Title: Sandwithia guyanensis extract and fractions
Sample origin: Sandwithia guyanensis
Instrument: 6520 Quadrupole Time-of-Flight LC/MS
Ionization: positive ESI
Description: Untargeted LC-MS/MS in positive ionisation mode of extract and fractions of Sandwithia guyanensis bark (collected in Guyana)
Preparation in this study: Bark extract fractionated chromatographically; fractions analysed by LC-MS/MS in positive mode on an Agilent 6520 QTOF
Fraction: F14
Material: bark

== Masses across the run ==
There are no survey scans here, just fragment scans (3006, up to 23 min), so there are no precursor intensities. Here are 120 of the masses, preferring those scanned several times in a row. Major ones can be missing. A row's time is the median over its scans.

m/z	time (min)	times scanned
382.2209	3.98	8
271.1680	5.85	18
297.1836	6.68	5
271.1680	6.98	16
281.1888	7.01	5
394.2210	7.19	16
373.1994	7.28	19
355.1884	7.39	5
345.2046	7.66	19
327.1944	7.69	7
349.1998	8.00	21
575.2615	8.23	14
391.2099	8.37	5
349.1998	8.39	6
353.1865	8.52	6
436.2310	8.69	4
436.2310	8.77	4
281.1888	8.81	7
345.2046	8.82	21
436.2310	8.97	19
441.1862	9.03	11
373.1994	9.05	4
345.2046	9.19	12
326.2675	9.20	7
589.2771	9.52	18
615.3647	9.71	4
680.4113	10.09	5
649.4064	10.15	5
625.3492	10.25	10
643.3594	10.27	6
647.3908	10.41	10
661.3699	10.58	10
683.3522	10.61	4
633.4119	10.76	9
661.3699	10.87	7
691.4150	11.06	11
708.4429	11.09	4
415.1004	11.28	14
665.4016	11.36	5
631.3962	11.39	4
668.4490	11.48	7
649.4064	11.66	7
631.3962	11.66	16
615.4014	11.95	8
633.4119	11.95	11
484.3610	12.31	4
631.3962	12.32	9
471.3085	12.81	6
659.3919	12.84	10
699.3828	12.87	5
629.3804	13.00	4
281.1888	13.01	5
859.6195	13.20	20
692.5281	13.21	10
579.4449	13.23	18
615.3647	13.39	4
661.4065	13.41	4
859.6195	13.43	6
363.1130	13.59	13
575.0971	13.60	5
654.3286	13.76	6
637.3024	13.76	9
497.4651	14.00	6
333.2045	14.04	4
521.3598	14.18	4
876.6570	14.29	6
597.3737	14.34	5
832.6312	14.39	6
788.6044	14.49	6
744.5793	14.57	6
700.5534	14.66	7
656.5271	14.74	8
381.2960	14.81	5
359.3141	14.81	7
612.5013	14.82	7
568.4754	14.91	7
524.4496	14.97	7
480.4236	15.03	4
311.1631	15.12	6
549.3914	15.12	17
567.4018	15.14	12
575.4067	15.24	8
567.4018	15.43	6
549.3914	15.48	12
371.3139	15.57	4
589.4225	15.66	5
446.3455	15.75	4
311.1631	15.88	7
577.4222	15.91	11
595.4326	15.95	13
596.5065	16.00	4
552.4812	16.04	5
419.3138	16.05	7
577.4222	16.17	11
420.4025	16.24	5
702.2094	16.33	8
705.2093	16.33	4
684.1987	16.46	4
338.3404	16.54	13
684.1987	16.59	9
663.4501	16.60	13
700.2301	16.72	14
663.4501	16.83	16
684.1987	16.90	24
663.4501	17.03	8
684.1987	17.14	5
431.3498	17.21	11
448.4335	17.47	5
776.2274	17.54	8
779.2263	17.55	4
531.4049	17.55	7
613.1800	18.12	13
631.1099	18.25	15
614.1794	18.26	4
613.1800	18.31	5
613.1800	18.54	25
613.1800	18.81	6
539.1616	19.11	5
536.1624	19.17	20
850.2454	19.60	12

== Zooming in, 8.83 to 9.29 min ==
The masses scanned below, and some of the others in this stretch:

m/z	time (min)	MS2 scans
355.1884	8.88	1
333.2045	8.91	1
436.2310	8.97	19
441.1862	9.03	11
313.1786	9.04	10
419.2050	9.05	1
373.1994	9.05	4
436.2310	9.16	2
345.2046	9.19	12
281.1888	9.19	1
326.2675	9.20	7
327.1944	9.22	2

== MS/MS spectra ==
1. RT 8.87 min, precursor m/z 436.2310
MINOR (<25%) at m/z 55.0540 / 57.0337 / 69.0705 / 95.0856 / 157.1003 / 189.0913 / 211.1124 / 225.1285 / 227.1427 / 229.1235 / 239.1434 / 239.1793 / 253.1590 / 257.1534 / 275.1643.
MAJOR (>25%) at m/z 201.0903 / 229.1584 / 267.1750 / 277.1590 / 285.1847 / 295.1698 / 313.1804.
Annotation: C23H34NO7+; most likely C23H30O7 as [M+NH4]+. No structure assigned.
Assigned peaks: 55.0540 = C4H7+; 57.0337 = C3H5O+; 69.0705 = C5H9+; 95.0856 = C7H11+; 157.1003 = C12H13+; 189.0913 = C12H13O2+; 201.0903 = C13H13O2+; 211.1124 = C15H15O+; 225.1285 = C16H17O+; 227.1427 = C16H19O+; 229.1235 = C15H17O2+; 229.1584 = C16H21O+; 239.1434 = C17H19O+; 239.1793 = C18H23+; 253.1590 = C18H21O+; 257.1534 = C17H21O2+; 267.1750 = C19H23O+; 275.1643 = C17H23O3+; 277.1590 = C20H21O+; 285.1847 = C19H25O2+; 295.1698 = C20H23O2+; 313.1804 = C20H25O3+

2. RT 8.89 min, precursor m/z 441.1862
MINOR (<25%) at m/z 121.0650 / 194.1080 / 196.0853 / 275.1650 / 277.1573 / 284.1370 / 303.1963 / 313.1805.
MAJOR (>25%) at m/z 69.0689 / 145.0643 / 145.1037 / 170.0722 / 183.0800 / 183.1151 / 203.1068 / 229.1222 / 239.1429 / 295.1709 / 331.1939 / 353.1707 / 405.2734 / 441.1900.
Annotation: Elutes with scan 1, and together they fit one molecule, C23H30O7, as [M+NH4]+ there and [M+Na]+ here. That would make the ion C23H30NaO7+.
Assigned peaks: 69.0689 = C5H9+; 121.0650 = C8H9O+; 145.0643 = C10H9O+; 170.0722 = C12H10O+•; 183.0800 = C13H11O+; 196.0853 = C12H13NaO+•; 203.1068 = C13H15O2+; 229.1222 = C15H17O2+; 239.1429 = C17H19O+; 275.1650 = C17H23O3+; 277.1573 = C18H22NaO+; 303.1963 = C19H27O3+; 313.1805 = C20H25O3+; 441.1900 = C23H30NaO7+ (precursor)

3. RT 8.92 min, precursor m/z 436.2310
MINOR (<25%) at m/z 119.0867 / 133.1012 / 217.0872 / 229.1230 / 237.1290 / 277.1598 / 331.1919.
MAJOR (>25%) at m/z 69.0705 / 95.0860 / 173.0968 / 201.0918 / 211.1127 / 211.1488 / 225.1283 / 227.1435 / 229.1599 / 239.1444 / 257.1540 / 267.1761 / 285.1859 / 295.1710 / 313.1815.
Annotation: C23H34NO7+; most likely C23H30O7 as [M+NH4]+. No structure assigned.
Assigned peaks: 69.0705 = C5H9+; 95.0860 = C7H11+; 133.1012 = C10H13+; 173.0968 = C12H13O+; 201.0918 = C13H13O2+; 211.1127 = C15H15O+; 211.1488 = C16H19+; 225.1283 = C16H17O+; 227.1435 = C16H19O+; 229.1230 = C15H17O2+; 229.1599 = C16H21O+; 257.1540 = C17H21O2+; 277.1598 = C20H21O+; 285.1859 = C19H25O2+; 331.1919 = C20H27O4+

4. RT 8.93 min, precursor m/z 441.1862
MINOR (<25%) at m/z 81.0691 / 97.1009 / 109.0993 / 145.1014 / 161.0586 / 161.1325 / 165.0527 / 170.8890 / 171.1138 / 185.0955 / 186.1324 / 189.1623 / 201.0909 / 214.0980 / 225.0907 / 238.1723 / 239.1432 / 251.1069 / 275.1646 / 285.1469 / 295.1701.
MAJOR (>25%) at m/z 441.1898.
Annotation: Appears at about the same time as scan 1, and together they fit one molecule, C23H30O7, as [M+NH4]+ there and [M+Na]+ here. The ion is then C23H30NaO7+.
Assigned peaks: 81.0691 = C6H9+; 97.1009 = C7H13+; 145.1014 = C11H13+; 161.1325 = C12H17+; 165.0527 = C7H10NaO3+; 185.0955 = C13H13O+; 201.0909 = C13H13O2+; 214.0980 = C14H14O2+•; 225.0907 = C15H13O2+; 238.1723 = C18H22+•; 239.1432 = C17H19O+; 251.1069 = C17H15O2+; 275.1646 = C17H23O3+; 285.1469 = C16H22NaO3+; 295.1701 = C20H23O2+; 441.1898 = C23H30NaO7+ (precursor)

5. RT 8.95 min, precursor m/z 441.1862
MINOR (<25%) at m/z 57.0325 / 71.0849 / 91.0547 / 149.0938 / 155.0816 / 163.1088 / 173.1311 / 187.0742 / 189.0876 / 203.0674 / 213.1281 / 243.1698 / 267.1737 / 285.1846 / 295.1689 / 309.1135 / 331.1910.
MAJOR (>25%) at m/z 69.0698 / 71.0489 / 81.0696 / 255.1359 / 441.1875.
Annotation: Comes out with scan 1, and the two masses fit one molecule, C23H30O7, as [M+NH4]+ there and [M+Na]+ here. That would make the ion C23H30NaO7+.
Assigned peaks: 69.0698 = C5H9+; 71.0489 = C4H7O+; 71.0849 = C5H11+; 81.0696 = C6H9+; 91.0547 = C7H7+; 149.0938 = C8H14NaO+; 163.1088 = C9H16NaO+; 203.0674 = C10H12NaO3+; 213.1281 = C15H17O+; 255.1359 = C15H20NaO2+; 267.1737 = C19H23O+; 285.1846 = C19H25O2+; 295.1689 = C20H23O2+; 331.1910 = C20H27O4+; 441.1875 = C23H30NaO7+ (precursor)

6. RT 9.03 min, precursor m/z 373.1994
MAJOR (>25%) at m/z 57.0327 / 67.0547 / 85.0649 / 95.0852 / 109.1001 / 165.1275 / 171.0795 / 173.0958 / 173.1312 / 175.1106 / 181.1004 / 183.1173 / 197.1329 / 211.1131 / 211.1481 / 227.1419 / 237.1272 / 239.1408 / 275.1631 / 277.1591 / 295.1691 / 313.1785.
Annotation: Ion formula C22H29O5+; adduct and structure open.
Assigned peaks: 57.0327 = C3H5O+; 67.0547 = C5H7+; 85.0649 = C5H9O+; 95.0852 = C7H11+; 165.1275 = C11H17O+; 171.0795 = C12H11O+; 173.0958 = C12H13O+; 181.1004 = C14H13+; 183.1173 = C14H15+; 197.1329 = C15H17+; 211.1481 = C16H19+; 237.1272 = C17H17O+; 275.1631 = C17H23O3+ loss of C5H6O2; 277.1591 = C20H21O+; 295.1691 = C20H23O2+ loss of C2H6O3; 313.1785 = C20H25O3+ loss of C2H4O2

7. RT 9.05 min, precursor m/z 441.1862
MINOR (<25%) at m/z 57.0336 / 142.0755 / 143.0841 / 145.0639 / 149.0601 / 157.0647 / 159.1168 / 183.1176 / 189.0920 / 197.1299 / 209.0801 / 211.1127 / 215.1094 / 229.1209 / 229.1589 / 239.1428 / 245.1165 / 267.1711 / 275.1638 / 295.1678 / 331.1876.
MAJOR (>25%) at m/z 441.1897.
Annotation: Comes out with scan 1, and together they fit one molecule, C23H30O7, as [M+NH4]+ there and [M+Na]+ here. That would make the ion C23H30NaO7+.
Chance of each structure for C23H30O7 [M+Na]+: 7% C=C(C)C(=O)OCC12CCC(C)=CC1OC1C(O)C(OC(=O)C(=C)C)C2(C)C12CO2; 4% COC(=O)C1CC(OC(C)=O)CC2C1(C)CCC1C(=O)OC(c3ccoc3)CC12C; 89% something else
Assigned peaks: 57.0336 = C3H5O+; 145.0639 = C10H9O+; 149.0601 = C9H9O2+; 157.0647 = C11H9O+; 159.1168 = C12H15+; 183.1176 = C14H15+; 189.0920 = C12H13O2+; 209.0801 = C11H13O4+; 211.1127 = C15H15O+; 229.1209 = C13H18NaO2+; 229.1589 = C16H21O+; 239.1428 = C17H19O+; 245.1165 = C15H17O3+; 267.1711 = C17H24NaO+; 275.1638 = C17H23O3+; 295.1678 = C18H24NaO2+; 441.1897 = C23H30NaO7+ (precursor)

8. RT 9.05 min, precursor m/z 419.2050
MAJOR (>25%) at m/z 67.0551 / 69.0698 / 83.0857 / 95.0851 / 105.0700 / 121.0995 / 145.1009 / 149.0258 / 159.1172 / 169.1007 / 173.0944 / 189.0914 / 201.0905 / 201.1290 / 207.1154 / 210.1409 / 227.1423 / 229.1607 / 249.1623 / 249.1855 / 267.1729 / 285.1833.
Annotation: Best ion formula, uncertain: C23H31O7+.
Assigned peaks: 67.0551 = C5H7+; 69.0698 = C5H9+; 83.0857 = C6H11+; 95.0851 = C7H11+; 105.0700 = C8H9+; 145.1009 = C11H13+; 159.1172 = C12H15+; 169.1007 = C13H13+; 189.0914 = C12H13O2+; 201.0905 = C13H13O2+; 210.1409 = C16H18+•; 227.1423 = C16H19O+; 249.1855 = C16H25O2+

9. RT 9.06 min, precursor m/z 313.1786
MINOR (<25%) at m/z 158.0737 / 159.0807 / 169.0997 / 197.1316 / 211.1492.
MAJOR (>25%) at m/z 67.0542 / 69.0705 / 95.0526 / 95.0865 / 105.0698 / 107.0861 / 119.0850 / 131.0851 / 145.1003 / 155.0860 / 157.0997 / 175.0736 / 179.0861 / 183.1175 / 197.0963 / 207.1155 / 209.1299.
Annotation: Ion formula C20H25O3+; adduct and structure open.
Assigned peaks: 67.0542 = C5H7+; 69.0705 = C5H9+; 95.0865 = C7H11+; 105.0698 = C8H9+; 107.0861 = C8H11+; 119.0850 = C9H11+; 131.0851 = C10H11+; 145.1003 = C11H13+; 155.0860 = C12H11+; 159.0807 = C11H11O+; 179.0861 = C14H11+; 183.1175 = C14H15+; 197.0963 = C14H13O+; 211.1492 = C16H19+

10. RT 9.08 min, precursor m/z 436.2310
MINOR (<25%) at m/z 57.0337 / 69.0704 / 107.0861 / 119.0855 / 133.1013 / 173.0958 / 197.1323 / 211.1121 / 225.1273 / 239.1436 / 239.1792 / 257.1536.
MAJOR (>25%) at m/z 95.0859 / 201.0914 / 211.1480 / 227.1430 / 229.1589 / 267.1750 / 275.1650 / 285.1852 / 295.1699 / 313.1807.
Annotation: C23H34NO7+; most likely C23H30O7 as [M+NH4]+. No structure assigned.
Assigned peaks: 57.0337 = C3H5O+; 69.0704 = C5H9+; 95.0859 = C7H11+; 107.0861 = C8H11+; 119.0855 = C9H11+; 133.1013 = C10H13+; 173.0958 = C12H13O+; 197.1323 = C15H17+; 201.0914 = C13H13O2+; 211.1121 = C15H15O+; 211.1480 = C16H19+; 225.1273 = C16H17O+; 227.1430 = C16H19O+; 229.1589 = C16H21O+; 239.1436 = C17H19O+; 239.1792 = C18H23+; 257.1536 = C17H21O2+; 267.1750 = C19H23O+; 275.1650 = C17H23O3+; 285.1852 = C19H25O2+; 295.1699 = C20H23O2+; 313.1807 = C20H25O3+

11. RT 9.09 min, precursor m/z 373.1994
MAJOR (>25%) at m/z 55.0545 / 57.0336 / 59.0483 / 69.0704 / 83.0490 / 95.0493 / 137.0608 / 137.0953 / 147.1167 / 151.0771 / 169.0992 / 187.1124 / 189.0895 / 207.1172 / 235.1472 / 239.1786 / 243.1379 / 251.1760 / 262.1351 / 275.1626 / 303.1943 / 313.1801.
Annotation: Ion formula C22H29O5+; adduct and structure open.
Assigned peaks: 55.0545 = C4H7+; 57.0336 = C3H5O+; 59.0483 = C3H7O+; 69.0704 = C5H9+; 83.0490 = C5H7O+; 95.0493 = C6H7O+; 137.0953 = C9H13O+; 147.1167 = C11H15+; 187.1124 = C13H15O+; 207.1172 = C16H15+; 235.1472 = C18H19+; 239.1786 = C18H23+; 243.1379 = C16H19O2+; 262.1351 = C19H18O+•; 303.1943 = C19H27O3+ loss of C3H2O2; 313.1801 = C20H25O3+ loss of C2H4O2

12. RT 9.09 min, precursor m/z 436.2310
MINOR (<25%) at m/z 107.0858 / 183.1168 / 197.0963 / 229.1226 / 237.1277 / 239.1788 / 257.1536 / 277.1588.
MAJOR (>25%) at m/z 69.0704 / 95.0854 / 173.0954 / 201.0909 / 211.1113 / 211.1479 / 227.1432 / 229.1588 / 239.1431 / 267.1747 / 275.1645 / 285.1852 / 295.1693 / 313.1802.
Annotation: C23H34NO7+; most likely C23H30O7 as [M+NH4]+. No structure assigned.
Assigned peaks: 69.0704 = C5H9+; 95.0854 = C7H11+; 107.0858 = C8H11+; 173.0954 = C12H13O+; 183.1168 = C14H15+; 197.0963 = C14H13O+; 201.0909 = C13H13O2+; 211.1113 = C15H15O+; 211.1479 = C16H19+; 227.1432 = C16H19O+; 229.1226 = C15H17O2+; 229.1588 = C16H21O+; 237.1277 = C17H17O+; 239.1431 = C17H19O+; 239.1788 = C18H23+; 257.1536 = C17H21O2+; 267.1747 = C19H23O+; 275.1645 = C17H23O3+; 277.1588 = C20H21O+; 285.1852 = C19H25O2+; 295.1693 = C20H23O2+; 313.1802 = C20H25O3+

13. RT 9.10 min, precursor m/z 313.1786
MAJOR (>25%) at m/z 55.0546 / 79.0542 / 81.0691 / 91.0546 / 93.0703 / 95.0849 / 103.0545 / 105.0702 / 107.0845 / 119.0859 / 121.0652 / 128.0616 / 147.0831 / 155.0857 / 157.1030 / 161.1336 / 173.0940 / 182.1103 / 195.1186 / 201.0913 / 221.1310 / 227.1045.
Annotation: Ion formula C20H25O3+; adduct and structure open.
Assigned peaks: 55.0546 = C4H7+; 79.0542 = C6H7+; 81.0691 = C6H9+; 91.0546 = C7H7+; 93.0703 = C7H9+; 95.0849 = C7H11+; 103.0545 = C8H7+; 105.0702 = C8H9+; 119.0859 = C9H11+; 121.0652 = C8H9O+; 128.0616 = C10H8+•; 155.0857 = C12H11+; 201.0913 = C13H13O2+

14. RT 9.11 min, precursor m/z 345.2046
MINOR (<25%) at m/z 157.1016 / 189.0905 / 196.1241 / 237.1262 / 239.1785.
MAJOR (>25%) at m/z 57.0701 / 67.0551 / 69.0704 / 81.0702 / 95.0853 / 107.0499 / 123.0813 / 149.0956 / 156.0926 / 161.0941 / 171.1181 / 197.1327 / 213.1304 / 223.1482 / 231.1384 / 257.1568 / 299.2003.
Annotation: Ion formula C21H29O4+; adduct and structure open.
Assigned peaks: 57.0701 = C4H9+; 67.0551 = C5H7+; 69.0704 = C5H9+; 81.0702 = C6H9+; 95.0853 = C7H11+; 107.0499 = C7H7O+; 123.0813 = C8H11O+; 149.0956 = C10H13O+; 156.0926 = C12H12+•; 157.1016 = C12H13+; 189.0905 = C12H13O2+; 196.1241 = C15H16+•; 197.1327 = C15H17+; 223.1482 = C17H19+; 231.1384 = C15H19O2+; 239.1785 = C18H23+; 299.2003 = C20H27O2+ loss of CH2O2

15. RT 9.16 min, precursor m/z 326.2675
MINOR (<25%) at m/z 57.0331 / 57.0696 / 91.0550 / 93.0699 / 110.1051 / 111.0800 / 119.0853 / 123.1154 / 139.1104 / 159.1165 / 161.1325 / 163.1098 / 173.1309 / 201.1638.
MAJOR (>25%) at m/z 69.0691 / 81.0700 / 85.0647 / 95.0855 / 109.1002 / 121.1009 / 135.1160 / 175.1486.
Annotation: Ion formula C19H36NO3+; adduct and structure open.
Assigned peaks: 57.0331 = C3H5O+; 57.0696 = C4H9+; 69.0691 = C5H9+; 81.0700 = C6H9+; 85.0647 = C5H9O+; 91.0550 = C7H7+; 93.0699 = C7H9+; 95.0855 = C7H11+; 109.1002 = C8H13+; 111.0800 = C7H11O+; 119.0853 = C9H11+; 121.1009 = C9H13+; 135.1160 = C10H15+; 159.1165 = C12H15+; 161.1325 = C12H17+; 175.1486 = C13H19+

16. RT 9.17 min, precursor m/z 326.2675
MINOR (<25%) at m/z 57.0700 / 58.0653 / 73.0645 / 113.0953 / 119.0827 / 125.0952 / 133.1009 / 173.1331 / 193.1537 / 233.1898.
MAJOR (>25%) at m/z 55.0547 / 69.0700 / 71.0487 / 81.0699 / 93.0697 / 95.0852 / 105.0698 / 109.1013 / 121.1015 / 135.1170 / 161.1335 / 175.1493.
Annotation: Ion formula C19H36NO3+; adduct and structure open.
Assigned peaks: 55.0547 = C4H7+; 57.0700 = C4H9+; 69.0700 = C5H9+; 71.0487 = C4H7O+; 73.0645 = C4H9O+; 81.0699 = C6H9+; 93.0697 = C7H9+; 95.0852 = C7H11+; 105.0698 = C8H9+; 109.1013 = C8H13+; 113.0953 = C7H13O+; 121.1015 = C9H13+; 125.0952 = C8H13O+; 133.1009 = C10H13+; 135.1170 = C10H15+; 161.1335 = C12H17+; 173.1331 = C13H17+; 233.1898 = C16H25O+

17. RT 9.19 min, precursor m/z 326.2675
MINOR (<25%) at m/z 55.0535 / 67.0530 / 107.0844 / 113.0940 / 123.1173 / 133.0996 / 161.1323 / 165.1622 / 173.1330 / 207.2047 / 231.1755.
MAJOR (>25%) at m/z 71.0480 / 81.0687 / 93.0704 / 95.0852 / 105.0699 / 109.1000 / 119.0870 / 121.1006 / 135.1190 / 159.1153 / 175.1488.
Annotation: Ion formula C19H36NO3+; adduct and structure open.
Assigned peaks: 55.0535 = C4H7+; 93.0704 = C7H9+; 95.0852 = C7H11+; 105.0699 = C8H9+; 121.1006 = C9H13+; 123.1173 = C9H15+; 161.1323 = C12H17+; 173.1330 = C13H17+; 175.1488 = C13H19+; 231.1755 = C16H23O+

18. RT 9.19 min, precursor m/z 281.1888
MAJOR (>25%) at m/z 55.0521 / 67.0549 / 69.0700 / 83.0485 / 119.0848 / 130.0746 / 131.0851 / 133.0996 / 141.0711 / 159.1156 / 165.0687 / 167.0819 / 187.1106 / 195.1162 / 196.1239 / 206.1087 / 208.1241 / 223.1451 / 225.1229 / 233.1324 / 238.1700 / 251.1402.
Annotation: Best ion formula, uncertain: C20H25O+.

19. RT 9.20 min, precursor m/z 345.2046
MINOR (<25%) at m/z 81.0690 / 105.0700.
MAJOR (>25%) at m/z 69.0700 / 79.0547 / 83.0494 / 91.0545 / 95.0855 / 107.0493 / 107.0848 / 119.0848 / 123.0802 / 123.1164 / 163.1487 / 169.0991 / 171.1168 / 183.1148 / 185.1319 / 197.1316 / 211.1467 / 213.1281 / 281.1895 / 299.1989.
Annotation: C21H29O4+; most likely C21H28O4 as [M+H]+. No structure assigned.
Assigned peaks: 69.0700 = C5H9+; 79.0547 = C6H7+; 81.0690 = C6H9+; 83.0494 = C5H7O+; 91.0545 = C7H7+; 95.0855 = C7H11+; 105.0700 = C8H9+; 107.0493 = C7H7O+; 107.0848 = C8H11+; 119.0848 = C9H11+; 123.0802 = C8H11O+; 123.1164 = C9H15+; 163.1487 = C12H19+; 171.1168 = C13H15+; 185.1319 = C14H17+; 197.1316 = C15H17+; 213.1281 = C15H17O+; 281.1895 = C20H25O+ loss of CH2O2 + H2O

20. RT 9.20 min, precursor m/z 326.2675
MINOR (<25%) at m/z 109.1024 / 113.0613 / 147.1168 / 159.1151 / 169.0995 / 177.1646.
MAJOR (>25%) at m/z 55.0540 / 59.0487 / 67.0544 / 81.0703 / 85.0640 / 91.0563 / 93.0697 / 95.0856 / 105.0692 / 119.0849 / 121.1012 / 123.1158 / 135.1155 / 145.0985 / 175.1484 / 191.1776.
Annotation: Ion formula C19H36NO3+; adduct and structure open.
Assigned peaks: 55.0540 = C4H7+; 59.0487 = C3H7O+; 67.0544 = C5H7+; 81.0703 = C6H9+; 85.0640 = C5H9O+; 93.0697 = C7H9+; 95.0856 = C7H11+; 105.0692 = C8H9+; 119.0849 = C9H11+; 121.1012 = C9H13+; 147.1168 = C11H15+; 175.1484 = C13H19+; 177.1646 = C13H21+

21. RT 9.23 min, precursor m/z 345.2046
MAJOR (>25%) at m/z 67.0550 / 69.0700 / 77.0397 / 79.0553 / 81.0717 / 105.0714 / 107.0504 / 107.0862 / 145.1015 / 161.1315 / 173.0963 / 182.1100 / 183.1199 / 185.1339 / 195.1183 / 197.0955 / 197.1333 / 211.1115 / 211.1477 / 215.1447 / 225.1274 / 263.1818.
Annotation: Ion formula C21H29O4+; adduct and structure open.
Assigned peaks: 67.0550 = C5H7+; 69.0700 = C5H9+; 107.0862 = C8H11+; 145.1015 = C11H13+; 173.0963 = C12H13O+; 182.1100 = C14H14+•; 197.0955 = C14H13O+; 197.1333 = C15H17+; 211.1115 = C15H15O+; 211.1477 = C16H19+; 225.1274 = C16H17O+

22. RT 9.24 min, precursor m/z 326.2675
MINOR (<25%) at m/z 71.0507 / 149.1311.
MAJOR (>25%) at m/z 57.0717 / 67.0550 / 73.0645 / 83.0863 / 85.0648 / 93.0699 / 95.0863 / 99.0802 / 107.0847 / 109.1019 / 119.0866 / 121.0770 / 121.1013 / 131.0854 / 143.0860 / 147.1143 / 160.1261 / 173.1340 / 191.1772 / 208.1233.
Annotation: Ion formula C19H36NO3+; adduct and structure open.
Assigned peaks: 67.0550 = C5H7+; 73.0645 = C4H9O+; 83.0863 = C6H11+; 85.0648 = C5H9O+; 93.0699 = C7H9+; 95.0863 = C7H11+; 99.0802 = C6H11O+; 107.0847 = C8H11+; 109.1019 = C8H13+; 121.1013 = C9H13+; 131.0854 = C10H11+; 143.0860 = C11H11+

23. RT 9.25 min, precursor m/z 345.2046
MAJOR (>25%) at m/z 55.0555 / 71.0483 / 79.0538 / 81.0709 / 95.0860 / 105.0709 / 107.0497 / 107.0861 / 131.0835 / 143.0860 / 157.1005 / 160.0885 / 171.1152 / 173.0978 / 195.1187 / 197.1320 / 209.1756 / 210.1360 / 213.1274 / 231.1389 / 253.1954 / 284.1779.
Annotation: Ion formula C21H29O4+; adduct and structure open.
Assigned peaks: 71.0483 = C4H7O+; 79.0538 = C6H7+; 81.0709 = C6H9+; 95.0860 = C7H11+; 107.0497 = C7H7O+; 107.0861 = C8H11+; 143.0860 = C11H11+; 157.1005 = C12H13+; 160.0885 = C11H12O+•; 197.1320 = C15H17+; 213.1274 = C15H17O+; 231.1389 = C15H19O2+; 253.1954 = C19H25+ loss of C2H4O4; 284.1779 = C19H24O2+•

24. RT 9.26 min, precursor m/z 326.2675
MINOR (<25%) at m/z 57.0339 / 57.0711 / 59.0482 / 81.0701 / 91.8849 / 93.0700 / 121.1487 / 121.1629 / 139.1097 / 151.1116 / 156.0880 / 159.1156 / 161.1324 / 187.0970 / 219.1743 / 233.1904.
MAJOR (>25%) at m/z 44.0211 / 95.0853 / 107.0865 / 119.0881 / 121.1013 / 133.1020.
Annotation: Ion formula C19H36NO3+; adduct and structure open.
Assigned peaks: 57.0339 = C3H5O+; 59.0482 = C3H7O+; 81.0701 = C6H9+; 93.0700 = C7H9+; 95.0853 = C7H11+; 107.0865 = C8H11+; 121.1013 = C9H13+; 133.1020 = C10H13+; 151.1116 = C10H15O+; 233.1904 = C16H25O+

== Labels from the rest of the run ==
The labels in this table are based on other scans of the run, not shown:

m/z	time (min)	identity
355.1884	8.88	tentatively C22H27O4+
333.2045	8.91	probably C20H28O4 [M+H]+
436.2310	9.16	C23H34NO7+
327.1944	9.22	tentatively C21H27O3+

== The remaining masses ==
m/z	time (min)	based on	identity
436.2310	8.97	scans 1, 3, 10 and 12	probably C23H30O7 [M+NH4]+
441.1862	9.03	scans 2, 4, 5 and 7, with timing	probably [M+Na]+ of the molecule that gives 436.2310 (C23H30O7)
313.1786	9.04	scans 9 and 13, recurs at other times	C20H25O3+ (perhaps background, or a peak's tail)
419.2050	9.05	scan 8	tentatively C23H31O7+
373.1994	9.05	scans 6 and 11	C22H29O5+
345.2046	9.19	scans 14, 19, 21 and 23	probably C21H28O4 [M+H]+
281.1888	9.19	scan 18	tentatively C20H25O+
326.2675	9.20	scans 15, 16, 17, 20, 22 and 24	C19H36NO3+

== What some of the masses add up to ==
- At 8.97 min, 2 masses probably come from one molecule, C23H30O7: 436.2310 [M+NH4]+ and 441.1862 [M+Na]+.